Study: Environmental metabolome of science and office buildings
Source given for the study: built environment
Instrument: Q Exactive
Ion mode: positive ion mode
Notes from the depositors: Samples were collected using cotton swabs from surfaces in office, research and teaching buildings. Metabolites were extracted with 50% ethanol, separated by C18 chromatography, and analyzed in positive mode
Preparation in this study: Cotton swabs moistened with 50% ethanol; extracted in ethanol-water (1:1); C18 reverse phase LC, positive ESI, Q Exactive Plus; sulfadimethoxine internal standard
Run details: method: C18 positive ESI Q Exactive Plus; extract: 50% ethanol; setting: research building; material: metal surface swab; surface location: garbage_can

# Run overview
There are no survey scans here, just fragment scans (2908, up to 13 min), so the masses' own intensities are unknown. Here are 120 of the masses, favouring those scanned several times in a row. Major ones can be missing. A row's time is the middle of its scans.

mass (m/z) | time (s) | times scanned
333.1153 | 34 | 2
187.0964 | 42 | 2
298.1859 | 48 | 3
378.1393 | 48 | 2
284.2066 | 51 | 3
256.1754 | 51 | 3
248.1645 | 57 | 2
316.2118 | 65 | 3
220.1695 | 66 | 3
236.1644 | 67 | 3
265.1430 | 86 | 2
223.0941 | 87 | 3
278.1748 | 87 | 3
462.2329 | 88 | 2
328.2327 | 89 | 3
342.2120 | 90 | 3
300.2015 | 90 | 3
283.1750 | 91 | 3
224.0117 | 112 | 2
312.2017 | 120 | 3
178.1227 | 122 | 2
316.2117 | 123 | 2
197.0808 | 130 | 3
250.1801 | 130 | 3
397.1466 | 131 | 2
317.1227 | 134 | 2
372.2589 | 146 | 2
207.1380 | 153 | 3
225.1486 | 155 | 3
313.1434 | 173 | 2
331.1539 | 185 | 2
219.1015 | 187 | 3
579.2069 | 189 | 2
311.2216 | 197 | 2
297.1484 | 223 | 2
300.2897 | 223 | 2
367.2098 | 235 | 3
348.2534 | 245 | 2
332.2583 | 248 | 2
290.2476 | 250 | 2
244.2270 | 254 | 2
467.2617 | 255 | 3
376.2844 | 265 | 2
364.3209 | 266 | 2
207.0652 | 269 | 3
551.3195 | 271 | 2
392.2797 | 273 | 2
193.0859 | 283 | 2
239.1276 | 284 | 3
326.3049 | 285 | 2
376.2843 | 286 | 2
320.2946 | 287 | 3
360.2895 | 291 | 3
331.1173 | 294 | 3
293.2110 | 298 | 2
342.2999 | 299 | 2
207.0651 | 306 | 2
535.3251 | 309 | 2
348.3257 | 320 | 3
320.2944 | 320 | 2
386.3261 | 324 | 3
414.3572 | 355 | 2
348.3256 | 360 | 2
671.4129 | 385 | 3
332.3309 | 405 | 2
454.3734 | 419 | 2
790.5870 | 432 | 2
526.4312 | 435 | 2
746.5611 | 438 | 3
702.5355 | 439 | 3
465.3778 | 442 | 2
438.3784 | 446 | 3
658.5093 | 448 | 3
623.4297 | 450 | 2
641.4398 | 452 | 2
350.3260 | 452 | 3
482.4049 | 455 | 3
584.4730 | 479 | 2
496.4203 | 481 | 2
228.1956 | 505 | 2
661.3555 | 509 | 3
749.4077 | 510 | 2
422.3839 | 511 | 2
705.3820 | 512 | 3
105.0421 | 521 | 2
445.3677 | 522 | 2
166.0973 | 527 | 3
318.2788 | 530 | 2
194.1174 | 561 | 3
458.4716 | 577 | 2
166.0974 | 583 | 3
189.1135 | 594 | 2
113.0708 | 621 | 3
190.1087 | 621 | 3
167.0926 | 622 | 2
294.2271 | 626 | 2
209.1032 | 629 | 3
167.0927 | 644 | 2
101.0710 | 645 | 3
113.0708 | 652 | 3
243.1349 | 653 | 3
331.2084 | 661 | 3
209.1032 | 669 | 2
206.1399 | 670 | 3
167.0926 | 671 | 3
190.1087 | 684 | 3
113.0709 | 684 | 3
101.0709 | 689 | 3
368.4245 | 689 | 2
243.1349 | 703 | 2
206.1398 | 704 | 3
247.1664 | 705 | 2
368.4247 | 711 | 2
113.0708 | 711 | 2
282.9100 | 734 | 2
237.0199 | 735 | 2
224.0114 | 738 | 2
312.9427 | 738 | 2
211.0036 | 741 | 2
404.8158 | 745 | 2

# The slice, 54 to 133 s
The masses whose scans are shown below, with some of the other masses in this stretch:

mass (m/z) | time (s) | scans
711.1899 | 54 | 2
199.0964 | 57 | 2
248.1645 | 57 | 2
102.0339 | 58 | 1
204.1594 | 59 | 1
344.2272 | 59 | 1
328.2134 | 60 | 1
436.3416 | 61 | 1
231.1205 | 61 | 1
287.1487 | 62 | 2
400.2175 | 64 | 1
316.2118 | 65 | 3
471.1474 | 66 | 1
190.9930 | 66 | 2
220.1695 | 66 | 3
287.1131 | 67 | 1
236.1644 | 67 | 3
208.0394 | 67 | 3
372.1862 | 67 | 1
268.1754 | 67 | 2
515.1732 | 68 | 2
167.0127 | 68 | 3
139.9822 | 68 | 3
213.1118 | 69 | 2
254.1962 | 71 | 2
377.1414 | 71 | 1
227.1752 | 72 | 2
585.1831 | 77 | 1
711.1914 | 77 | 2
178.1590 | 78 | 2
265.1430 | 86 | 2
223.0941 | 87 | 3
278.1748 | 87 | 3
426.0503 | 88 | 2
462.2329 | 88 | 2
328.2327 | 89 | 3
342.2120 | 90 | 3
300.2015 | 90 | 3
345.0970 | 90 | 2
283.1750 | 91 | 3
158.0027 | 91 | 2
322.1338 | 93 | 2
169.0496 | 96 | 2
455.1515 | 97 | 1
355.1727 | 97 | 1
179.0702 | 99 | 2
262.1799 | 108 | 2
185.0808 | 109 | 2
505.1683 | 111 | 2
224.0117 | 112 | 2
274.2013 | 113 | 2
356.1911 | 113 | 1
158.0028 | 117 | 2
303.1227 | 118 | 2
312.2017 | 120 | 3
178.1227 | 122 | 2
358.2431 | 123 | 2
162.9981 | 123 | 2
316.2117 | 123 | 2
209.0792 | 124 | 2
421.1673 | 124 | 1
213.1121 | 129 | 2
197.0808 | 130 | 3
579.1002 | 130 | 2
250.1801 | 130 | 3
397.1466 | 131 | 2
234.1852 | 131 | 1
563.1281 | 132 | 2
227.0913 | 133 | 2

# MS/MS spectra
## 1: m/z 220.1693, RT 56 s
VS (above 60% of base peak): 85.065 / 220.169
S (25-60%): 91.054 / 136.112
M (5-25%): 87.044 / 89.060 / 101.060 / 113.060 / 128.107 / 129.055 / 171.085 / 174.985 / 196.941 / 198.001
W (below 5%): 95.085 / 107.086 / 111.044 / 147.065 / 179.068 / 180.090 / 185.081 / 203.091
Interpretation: Best ion formula, uncertain: C14H22NO+. The call may need more than this one scan. (p = 0.83).
Structure candidates, most likely first:
  CC(=O)CCC[N+](C)(C)Cc1ccccc1 as [M]+ (in silico) 0.10
  5-[benzyl(ethyl)amino]pentan-2-one, CCN(CCCC(C)=O)Cc1ccccc1 as [M+H]+ 0.08
  none of these 0.82
Assigned peaks:
  m/z 85.065 C5H9O+ (C9H13N lost)
  m/z 91.054 C7H7+ (C7H15NO lost)
  m/z 128.107 C7H14NO+ (C7H8 lost)
  m/z 136.112 C9H14N+ (C5H8O lost)
  m/z 220.169 C14H22NO+ precursor

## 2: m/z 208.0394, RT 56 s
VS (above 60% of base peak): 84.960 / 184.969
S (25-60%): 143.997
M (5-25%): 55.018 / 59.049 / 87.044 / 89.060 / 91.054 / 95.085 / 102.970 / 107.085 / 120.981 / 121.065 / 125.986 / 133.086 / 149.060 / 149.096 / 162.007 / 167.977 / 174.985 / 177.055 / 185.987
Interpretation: Low-mass fragments fit 89.060 C4H9O2+, 87.044 C4H7O2+, 59.049 C3H7O+, 55.018 C3H3O+. Possible markers: 89.060 (polyethylene glycol unit). No formula scored well. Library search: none.

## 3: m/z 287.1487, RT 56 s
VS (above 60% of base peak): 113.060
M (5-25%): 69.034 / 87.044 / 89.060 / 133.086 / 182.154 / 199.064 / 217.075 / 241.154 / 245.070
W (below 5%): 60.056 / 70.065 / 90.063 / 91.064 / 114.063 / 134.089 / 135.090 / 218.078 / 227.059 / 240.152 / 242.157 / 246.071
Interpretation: Tentatively C=C(C)C(=O)OCCOCCOCCOC(=O)C(=C)C (C14H22O6, [M+H]+). (p = 0.52).
Structure candidates for C14H22O6 [M+H]+, most likely first:
  C=C(C)C(=O)OCCOCCOCCOC(=O)C(=C)C 0.52
  CC=CC(=O)OCCOCCOCCOC(=O)C=CC 0.03
  none of these 0.45
Assigned peaks:
  m/z 69.034 C4H5O+
  m/z 87.044 C4H7O2+
  m/z 89.060 C4H9O2+ (C10H14O4 lost)
  m/z 113.060 C6H9O2+ (C8H14O4 lost)
  m/z 133.086 C6H13O3+ (C8H10O3 lost)

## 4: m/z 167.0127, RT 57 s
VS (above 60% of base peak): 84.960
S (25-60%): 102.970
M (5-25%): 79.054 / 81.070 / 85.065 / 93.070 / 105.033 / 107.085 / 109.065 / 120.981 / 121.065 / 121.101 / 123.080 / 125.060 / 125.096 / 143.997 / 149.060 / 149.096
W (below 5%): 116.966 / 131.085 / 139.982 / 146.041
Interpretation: Likely inorganic or metal-containing ion. This scan alone may not settle the call. (p = 0.78)

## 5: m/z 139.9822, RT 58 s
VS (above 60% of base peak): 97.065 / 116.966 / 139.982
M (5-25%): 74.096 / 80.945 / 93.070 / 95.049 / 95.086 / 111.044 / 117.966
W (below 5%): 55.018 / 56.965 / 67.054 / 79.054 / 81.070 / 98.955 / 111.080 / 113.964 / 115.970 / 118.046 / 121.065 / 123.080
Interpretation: No formula scored well. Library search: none.

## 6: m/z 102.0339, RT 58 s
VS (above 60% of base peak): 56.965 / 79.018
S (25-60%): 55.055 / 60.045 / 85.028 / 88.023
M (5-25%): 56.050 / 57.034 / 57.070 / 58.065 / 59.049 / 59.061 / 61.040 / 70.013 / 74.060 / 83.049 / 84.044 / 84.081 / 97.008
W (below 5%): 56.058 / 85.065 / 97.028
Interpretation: No formula scored well. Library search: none.

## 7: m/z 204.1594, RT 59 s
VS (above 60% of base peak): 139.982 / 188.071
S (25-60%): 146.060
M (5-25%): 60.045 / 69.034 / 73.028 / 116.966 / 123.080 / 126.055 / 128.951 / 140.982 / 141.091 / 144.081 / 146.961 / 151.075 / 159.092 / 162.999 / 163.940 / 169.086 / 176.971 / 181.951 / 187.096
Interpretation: Best ion formula, uncertain: C10H22NO3+. This scan alone may not settle the call. Some main peaks are unassigned, so the spectrum may be mixed.

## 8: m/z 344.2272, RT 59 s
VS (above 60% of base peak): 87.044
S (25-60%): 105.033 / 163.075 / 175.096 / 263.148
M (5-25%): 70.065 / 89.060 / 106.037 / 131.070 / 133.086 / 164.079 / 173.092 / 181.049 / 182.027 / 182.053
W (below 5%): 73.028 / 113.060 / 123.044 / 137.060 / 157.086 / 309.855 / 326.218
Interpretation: Likely heptaethylene glycol, OCCOCCOCCOCCOCCOCCOCCO (C14H30O8, [M+NH4]+). (p = 0.75).
Structure candidates for C14H30O8 [M+NH4]+, most likely first:
  heptaethylene glycol, OCCOCCOCCOCCOCCOCCOCCO 0.75
  none of these 0.25
Assigned peaks:
  m/z 87.044 C4H7O2+
  m/z 89.060 C4H9O2+ (*CCOCCO)
  m/z 105.033 C7H5O+
  m/z 131.070 C6H11O3+
  m/z 133.086 C6H13O3+ (*CCOCCOCCO)
  m/z 137.060 C8H9O2+
  m/z 163.075 C10H11O2+
  m/z 175.096 C8H15O4+
  m/z 263.148 C12H23O6+
  m/z 326.218 C14H32NO7+ (H2O lost)

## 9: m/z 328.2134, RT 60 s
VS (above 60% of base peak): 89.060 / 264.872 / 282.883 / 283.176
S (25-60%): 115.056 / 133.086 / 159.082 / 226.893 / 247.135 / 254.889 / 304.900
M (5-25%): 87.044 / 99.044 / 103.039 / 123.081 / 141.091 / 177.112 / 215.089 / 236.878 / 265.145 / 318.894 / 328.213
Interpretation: Low-mass fragments fit 141.091 C8H13O2+, 133.086 C6H13O3+, 123.081 C8H11O+, 103.039 C4H7O3+, 99.044 C5H7O2+, 89.060 C4H9O2+, 87.044 C4H7O2+. Possible markers: 133.086 (polyethylene glycol unit), 89.060 (polyethylene glycol unit). No formula scored well. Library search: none.

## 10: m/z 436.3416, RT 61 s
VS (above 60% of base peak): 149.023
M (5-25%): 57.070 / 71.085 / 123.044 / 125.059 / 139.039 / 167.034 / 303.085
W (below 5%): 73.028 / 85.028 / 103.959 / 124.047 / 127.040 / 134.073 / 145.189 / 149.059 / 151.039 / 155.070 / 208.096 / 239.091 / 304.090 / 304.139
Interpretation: C26H46NO4+; most likely C26H42O4 as [M+NH4]+. No structure assigned. (p = 0.88). Class: Benzene and substituted derivatives.
Structure candidates for C26H42O4 [M+NH4]+, most likely first:
  Dinonyl phthalate, CCCCCCCCCOC(=O)c1ccccc1C(=O)OCCCCCCCCC 0.11
  Octyl decyl phthalate, CCCCCCCCCCOC(=O)c1ccccc1C(=O)OCCCCCCCC 0.05
  1-O-heptyl 2-O-undecyl benzene-1,2-dicarboxylate, CCCCCCCCCCCOC(=O)c1ccccc1C(=O)OCCCCCCC 0.04
  bis(2-ethylheptyl) benzene-1,2-dicarboxylate, CCCCCC(CC)COC(=O)c1ccccc1C(=O)OCC(CC)CCCCC 0.03
  none of these 0.77
Assigned peaks:
  m/z 57.070 C4H9+
  m/z 71.085 C5H11+
  m/z 73.028 C3H5O2+
  m/z 123.044 C7H7O2+
  m/z 125.059 C7H9O2+
  m/z 127.040 C6H7O3+
  m/z 139.039 C7H7O3+
  m/z 149.023 C8H5O3+
  m/z 151.039 C8H7O3+
  m/z 155.070 C8H11O3+
  m/z 167.034 C8H7O4+

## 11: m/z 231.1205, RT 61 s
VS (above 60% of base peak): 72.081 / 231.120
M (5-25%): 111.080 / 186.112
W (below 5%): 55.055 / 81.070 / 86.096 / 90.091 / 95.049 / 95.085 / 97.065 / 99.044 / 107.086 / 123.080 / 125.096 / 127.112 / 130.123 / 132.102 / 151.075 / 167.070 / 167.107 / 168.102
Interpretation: Best ion formula, uncertain: C9H20NaO5+. This ion alone may not settle the call.

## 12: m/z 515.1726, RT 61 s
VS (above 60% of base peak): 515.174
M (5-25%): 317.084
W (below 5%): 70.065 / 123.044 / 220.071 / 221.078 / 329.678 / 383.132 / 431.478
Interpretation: C21H32NaO13+; most likely C21H32O13 as [M+Na]+. No structure assigned. (p = 0.82). Class: Organooxygen compounds.
Assigned peaks:
  m/z 123.044 C7H7O2+
  m/z 220.071 C10H13NaO4+•
  m/z 221.078 C10H14NaO4+
  m/z 317.084 C11H18NaO9+ (C10H14O4 lost)
  m/z 383.132 C16H24NaO9+ (C5H8O4 lost)
  m/z 515.174 C21H32NaO13+ precursor

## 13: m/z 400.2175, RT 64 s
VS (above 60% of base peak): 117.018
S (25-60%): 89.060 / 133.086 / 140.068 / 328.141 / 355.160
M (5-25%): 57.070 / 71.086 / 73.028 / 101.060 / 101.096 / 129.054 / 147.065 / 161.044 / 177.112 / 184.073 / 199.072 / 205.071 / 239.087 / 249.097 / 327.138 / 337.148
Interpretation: C16H34NO10+; most likely C16H30O10 as [M+NH4]+. No structure assigned. (p = 0.74).
Structure candidates for C16H30O10 [M+NH4]+, most likely first:
  CCOCCOCCOCCOC(=O)C(=O)OCCOCCOCCO (in silico) 0.09
  CCOC(=O)C(=O)OCCOCCOCCOCCOCCOCCO (in silico) 0.04
  CCOCCOCCOCCOCCOCCOCCOC(=O)C(=O)O (in silico) 0.04
  none of these 0.83
Assigned peaks:
  m/z 57.070 C4H9+
  m/z 71.086 C5H11+
  m/z 73.028 C3H5O2+
  m/z 89.060 C4H9O2+
  m/z 101.060 C5H9O2+
  m/z 101.096 C6H13O+
  m/z 117.018 C4H5O4+
  m/z 129.054 C6H9O3+
  m/z 133.086 C6H13O3+
  m/z 147.065 C6H11O4+
  m/z 161.044 C6H9O5+
  m/z 177.112 C8H17O4+
  m/z 205.071 C8H13O6+
  m/z 355.160 C14H27O10+ (C2H7N lost)

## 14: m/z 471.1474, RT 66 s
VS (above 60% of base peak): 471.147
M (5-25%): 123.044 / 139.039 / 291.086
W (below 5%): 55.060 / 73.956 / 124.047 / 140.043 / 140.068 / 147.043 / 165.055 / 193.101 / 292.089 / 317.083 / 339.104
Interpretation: Best ion formula, uncertain: C19H28NaO12+. (p = 0.62).
Assigned peaks:
  m/z 123.044 C7H7O2+
  m/z 139.039 C7H7O3+
  m/z 147.043 C9H7O2+
  m/z 165.055 C9H9O3+
  m/z 193.101 C15H13+
  m/z 317.083 C11H18NaO9+ (C8H10O3 lost)
  m/z 339.104 C14H20NaO8+ (C5H8O4 lost)
  m/z 471.147 C19H28NaO12+ precursor

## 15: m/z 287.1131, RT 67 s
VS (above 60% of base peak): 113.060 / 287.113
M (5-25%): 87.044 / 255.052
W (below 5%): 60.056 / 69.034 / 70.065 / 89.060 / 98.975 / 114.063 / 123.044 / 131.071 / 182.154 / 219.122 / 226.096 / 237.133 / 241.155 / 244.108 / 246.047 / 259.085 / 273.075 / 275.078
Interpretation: Low-mass fragments fit 113.060 C6H9O2+, 87.044 C4H7O2+, 69.034 C4H5O+. Tentative formulas, best first: C13H19O7+, score 0.20. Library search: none.

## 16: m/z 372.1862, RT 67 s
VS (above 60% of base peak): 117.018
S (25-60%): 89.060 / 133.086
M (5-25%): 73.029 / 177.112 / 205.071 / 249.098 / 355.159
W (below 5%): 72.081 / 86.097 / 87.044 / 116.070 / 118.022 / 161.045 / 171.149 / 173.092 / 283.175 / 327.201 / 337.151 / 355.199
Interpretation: C14H30NO10+; most likely C14H26O10 as [M+NH4]+. No structure assigned. (p = 0.89).
Structure candidates for C14H26O10 [M+NH4]+, most likely first:
  O=C(O)C(=O)OCCOCCOCCOCCOCCOCCO (in silico) 0.22
  none of these 0.78
Assigned peaks:
  m/z 73.029 C3H5O2+
  m/z 89.060 C4H9O2+
  m/z 117.018 C4H5O4+
  m/z 133.086 C6H13O3+
  m/z 177.112 C8H17O4+ (C6H13NO6 lost)
  m/z 355.159 C14H27O10+ (NH3 lost)

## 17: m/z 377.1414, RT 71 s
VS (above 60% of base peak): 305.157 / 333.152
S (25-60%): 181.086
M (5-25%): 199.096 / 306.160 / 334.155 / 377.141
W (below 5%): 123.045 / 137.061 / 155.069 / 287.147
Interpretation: Comes out with scan 16, and the two masses fit one molecule, C14H26O10, as [M+NH4]+ there and [M+Na]+ here. So this ion is probably C14H26NaO10+.
Assigned peaks:
  m/z 181.086 C10H13O3+
  m/z 199.096 C10H15O4+
  m/z 305.157 C12H26NaO7+ (C2O3 lost)
  m/z 333.152 C13H26NaO8+ (CO2 lost)
  m/z 377.141 C14H26NaO10+ precursor

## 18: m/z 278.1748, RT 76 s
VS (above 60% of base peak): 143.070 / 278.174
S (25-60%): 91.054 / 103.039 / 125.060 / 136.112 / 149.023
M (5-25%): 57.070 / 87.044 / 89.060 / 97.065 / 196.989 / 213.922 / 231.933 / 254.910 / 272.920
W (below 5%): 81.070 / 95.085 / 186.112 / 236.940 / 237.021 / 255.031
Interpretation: The ion is C16H24NO3+. (p = 0.99). Class: Benzene and substituted derivatives.
Structure candidates for C16H24NO3 [M]+, most likely first:
  C[N+](C)(CCCC(=O)CCC(=O)O)Cc1ccccc1 (in silico) 0.14
  none of these 0.86
Assigned peaks:
  m/z 57.070 C4H9+
  m/z 81.070 C6H9+ (C10H15NO3 lost)
  m/z 87.044 C4H7O2+ (C12H17NO lost)
  m/z 91.054 C7H7+ (C9H17NO3 lost)
  m/z 95.085 C7H11+ (C9H13NO3 lost)
  m/z 97.065 C6H9O+ (C10H15NO2 lost)
  m/z 103.039 C4H7O3+ (C12H17N lost)
  m/z 125.060 C7H9O2+ (C9H15NO lost)
  m/z 136.112 C9H14N+ (C7H10O3 lost)
  m/z 143.070 C7H11O3+ (C9H13N lost)
  m/z 149.023 C8H5O3+ (C8H19N lost)
  m/z 186.112 C9H16NO3+ (C7H8 lost)
  m/z 278.174 C16H24NO3+ precursor

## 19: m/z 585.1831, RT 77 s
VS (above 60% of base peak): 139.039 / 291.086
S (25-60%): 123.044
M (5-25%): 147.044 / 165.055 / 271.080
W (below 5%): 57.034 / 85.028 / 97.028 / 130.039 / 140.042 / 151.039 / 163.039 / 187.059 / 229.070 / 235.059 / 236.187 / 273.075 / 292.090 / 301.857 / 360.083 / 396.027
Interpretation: The ion is C26H33O15+. (p = 1.00). Class: Flavonoids.
Assigned peaks:
  m/z 123.044 C7H7O2+
  m/z 139.039 C7H7O3+
  m/z 147.044 C9H7O2+
  m/z 165.055 C9H9O3+
  m/z 271.080 C12H15O7+
  m/z 291.086 C15H15O6+

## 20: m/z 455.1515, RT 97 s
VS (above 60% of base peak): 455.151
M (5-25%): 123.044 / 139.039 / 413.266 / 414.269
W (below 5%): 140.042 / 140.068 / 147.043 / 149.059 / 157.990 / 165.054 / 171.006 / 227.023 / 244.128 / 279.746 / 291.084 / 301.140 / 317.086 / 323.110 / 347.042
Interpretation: Losses from the precursor: C5H8O4 to 323.110. Low-mass fragments fit 139.039 C7H7O3+, 123.044 C7H7O2+. No formula scored well. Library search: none.

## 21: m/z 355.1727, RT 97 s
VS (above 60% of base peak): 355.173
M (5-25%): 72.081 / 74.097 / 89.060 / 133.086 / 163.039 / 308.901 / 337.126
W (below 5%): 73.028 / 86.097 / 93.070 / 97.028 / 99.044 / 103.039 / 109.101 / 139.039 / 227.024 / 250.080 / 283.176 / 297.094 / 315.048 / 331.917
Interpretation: Low-mass fragments fit 139.039 C7H7O3+, 133.086 C6H13O3+, 109.101 C8H13+, 103.039 C4H7O3+, 99.044 C5H7O2+, 97.028 C5H5O2+, 93.070 C7H9+, 89.060 C4H9O2+, 86.097 C5H12N+, 74.097 C4H12N+, 73.028 C3H5O2+, 72.081 C4H10N+. Possible markers: 133.086 (polyethylene glycol unit), 89.060 (polyethylene glycol unit), 86.097 (leucine or isoleucine immonium). No formula scored well. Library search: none.

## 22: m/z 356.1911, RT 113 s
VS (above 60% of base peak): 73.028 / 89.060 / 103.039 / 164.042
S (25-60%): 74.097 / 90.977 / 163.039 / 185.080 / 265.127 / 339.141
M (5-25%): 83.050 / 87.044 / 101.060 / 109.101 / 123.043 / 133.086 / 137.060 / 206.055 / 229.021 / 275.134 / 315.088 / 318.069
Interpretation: Losses from the precursor: C3H9NO2 to 265.127. Low-mass fragments fit 133.086 C6H13O3+, 109.101 C8H13+, 103.039 C4H7O3+, 101.060 C5H9O2+, 89.060 C4H9O2+, 87.044 C4H7O2+, 83.050 C5H7O+, 74.097 C4H12N+, 73.028 C3H5O2+. Possible markers: 133.086 (polyethylene glycol unit), 89.060 (polyethylene glycol unit). No formula scored well. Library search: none.

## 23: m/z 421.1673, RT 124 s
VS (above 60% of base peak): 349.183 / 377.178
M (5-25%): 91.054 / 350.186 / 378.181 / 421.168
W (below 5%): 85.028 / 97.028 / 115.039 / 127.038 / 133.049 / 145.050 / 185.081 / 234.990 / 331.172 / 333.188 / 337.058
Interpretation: C16H30NaO11+; most likely C16H30O11 as [M+Na]+. No structure assigned. (p = 0.77).
Structure candidates for C16H30O11 [M+Na]+, most likely first:
  O=C(O)C(=O)OCCOCCOCCOCCOCCOCCOCCO (in silico) 0.20
  none of these 0.80
Assigned peaks:
  m/z 91.054 C7H7+
  m/z 349.183 C14H30NaO8+ (C2O3 lost)
  m/z 377.178 C15H30NaO9+ (CO2 lost)
  m/z 421.168 C16H30NaO11+ precursor

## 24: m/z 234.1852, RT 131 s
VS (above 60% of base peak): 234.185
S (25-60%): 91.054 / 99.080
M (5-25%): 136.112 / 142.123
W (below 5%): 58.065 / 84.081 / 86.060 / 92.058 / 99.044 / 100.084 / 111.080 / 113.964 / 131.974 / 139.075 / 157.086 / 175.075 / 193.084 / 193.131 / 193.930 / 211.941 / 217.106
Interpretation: C15H24NO+; most likely C15H24NO as [M]+. No structure assigned. (p = 0.83). Class: Benzene and substituted derivatives.
Structure candidates for C15H24NO [M]+, most likely first:
  CC(=O)CCCC[N+](C)(C)Cc1ccccc1 (in silico) 0.16
  none of these 0.84
Assigned peaks:
  m/z 84.081 C5H10N+ (C10H14O lost)
  m/z 91.054 C7H7+ (C8H17NO lost)
  m/z 99.080 C6H11O+ (C9H13N lost)
  m/z 136.112 C9H14N+ (C6H10O lost)
  m/z 142.123 C8H16NO+ (C7H8 lost)
  m/z 234.185 C15H24NO+ precursor

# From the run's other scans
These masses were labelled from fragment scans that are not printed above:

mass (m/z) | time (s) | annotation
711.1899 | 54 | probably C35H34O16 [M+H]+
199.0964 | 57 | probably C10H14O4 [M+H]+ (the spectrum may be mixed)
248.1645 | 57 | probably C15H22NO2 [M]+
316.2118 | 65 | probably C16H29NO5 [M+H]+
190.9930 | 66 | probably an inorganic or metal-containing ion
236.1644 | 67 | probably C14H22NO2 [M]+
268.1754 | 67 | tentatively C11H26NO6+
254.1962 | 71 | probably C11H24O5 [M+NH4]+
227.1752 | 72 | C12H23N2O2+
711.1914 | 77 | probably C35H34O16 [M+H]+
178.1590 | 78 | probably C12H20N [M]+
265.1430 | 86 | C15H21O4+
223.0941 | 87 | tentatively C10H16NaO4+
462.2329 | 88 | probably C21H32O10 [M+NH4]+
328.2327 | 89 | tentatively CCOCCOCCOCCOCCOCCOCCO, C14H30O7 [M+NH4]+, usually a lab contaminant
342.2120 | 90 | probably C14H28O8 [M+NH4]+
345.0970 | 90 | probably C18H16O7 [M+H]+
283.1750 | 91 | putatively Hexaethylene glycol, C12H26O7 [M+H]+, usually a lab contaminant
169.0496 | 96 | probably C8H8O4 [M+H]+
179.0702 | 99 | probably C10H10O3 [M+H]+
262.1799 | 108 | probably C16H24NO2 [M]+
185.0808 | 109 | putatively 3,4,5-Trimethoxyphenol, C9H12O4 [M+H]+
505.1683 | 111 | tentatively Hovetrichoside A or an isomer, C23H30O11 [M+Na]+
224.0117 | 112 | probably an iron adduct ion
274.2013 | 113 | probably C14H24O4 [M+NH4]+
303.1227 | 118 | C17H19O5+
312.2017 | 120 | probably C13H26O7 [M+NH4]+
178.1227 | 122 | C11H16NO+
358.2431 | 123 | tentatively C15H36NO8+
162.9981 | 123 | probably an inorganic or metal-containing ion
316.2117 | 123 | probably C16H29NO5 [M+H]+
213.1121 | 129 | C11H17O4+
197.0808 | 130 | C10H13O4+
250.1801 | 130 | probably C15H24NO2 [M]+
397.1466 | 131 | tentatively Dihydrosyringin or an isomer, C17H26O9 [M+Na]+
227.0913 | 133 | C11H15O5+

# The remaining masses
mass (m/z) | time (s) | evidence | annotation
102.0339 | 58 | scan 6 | unknown
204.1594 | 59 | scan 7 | tentatively C10H22NO3+ (the spectrum may be mixed)
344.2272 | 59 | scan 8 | likely heptaethylene glycol, C14H30O8 [M+NH4]+, usually a lab contaminant
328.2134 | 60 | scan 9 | unknown
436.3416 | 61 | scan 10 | probably C26H42O4 [M+NH4]+
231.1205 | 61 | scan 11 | tentatively C9H20NaO5+
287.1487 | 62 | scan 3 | tentatively C=C(C)C(=O)OCCOCCOCCOC(=O)C(=C)C, C14H22O6 [M+H]+, usually a lab contaminant
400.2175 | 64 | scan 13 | probably C16H30O10 [M+NH4]+
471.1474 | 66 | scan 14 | tentatively C19H28NaO12+
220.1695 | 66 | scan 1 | tentatively C14H22NO+
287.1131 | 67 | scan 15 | unknown
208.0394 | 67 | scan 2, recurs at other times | unknown (perhaps background, or a peak's tail)
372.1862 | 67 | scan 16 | probably C14H26O10 [M+NH4]+
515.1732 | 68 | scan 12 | probably C21H32O13 [M+Na]+
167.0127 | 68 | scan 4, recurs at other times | probably an inorganic or metal-containing ion (perhaps background, or a peak's tail)
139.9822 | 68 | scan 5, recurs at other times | unknown (perhaps background, or a peak's tail)
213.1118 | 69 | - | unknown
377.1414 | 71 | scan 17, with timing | probably [M+Na]+ of the molecule that gives 372.1862 (C14H26O10)
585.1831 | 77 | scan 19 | C26H33O15+
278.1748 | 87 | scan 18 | C16H24NO3+
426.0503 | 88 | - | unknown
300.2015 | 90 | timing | probably [M+NH4]+ of the molecule that gives 283.1750 (putatively Hexaethylene glycol), usually a lab contaminant
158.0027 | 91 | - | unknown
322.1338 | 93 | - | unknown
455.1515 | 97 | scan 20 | unknown
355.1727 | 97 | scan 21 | unknown
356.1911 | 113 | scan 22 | unknown
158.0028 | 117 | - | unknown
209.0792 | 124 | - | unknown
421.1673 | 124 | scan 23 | probably C16H30O11 [M+Na]+
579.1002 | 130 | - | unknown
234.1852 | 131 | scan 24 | probably C15H24NO [M]+
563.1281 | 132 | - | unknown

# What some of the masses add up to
- At 67 s, 2 masses probably come from one molecule, C14H26O10: 372.1862 [M+NH4]+ and 377.1414 [M+Na]+.
- At 91 s, 2 masses probably come from one molecule, putatively Hexaethylene glycol (C12H26O7), usually a lab contaminant: 283.1750 [M+H]+ and 300.2015 [M+NH4]+.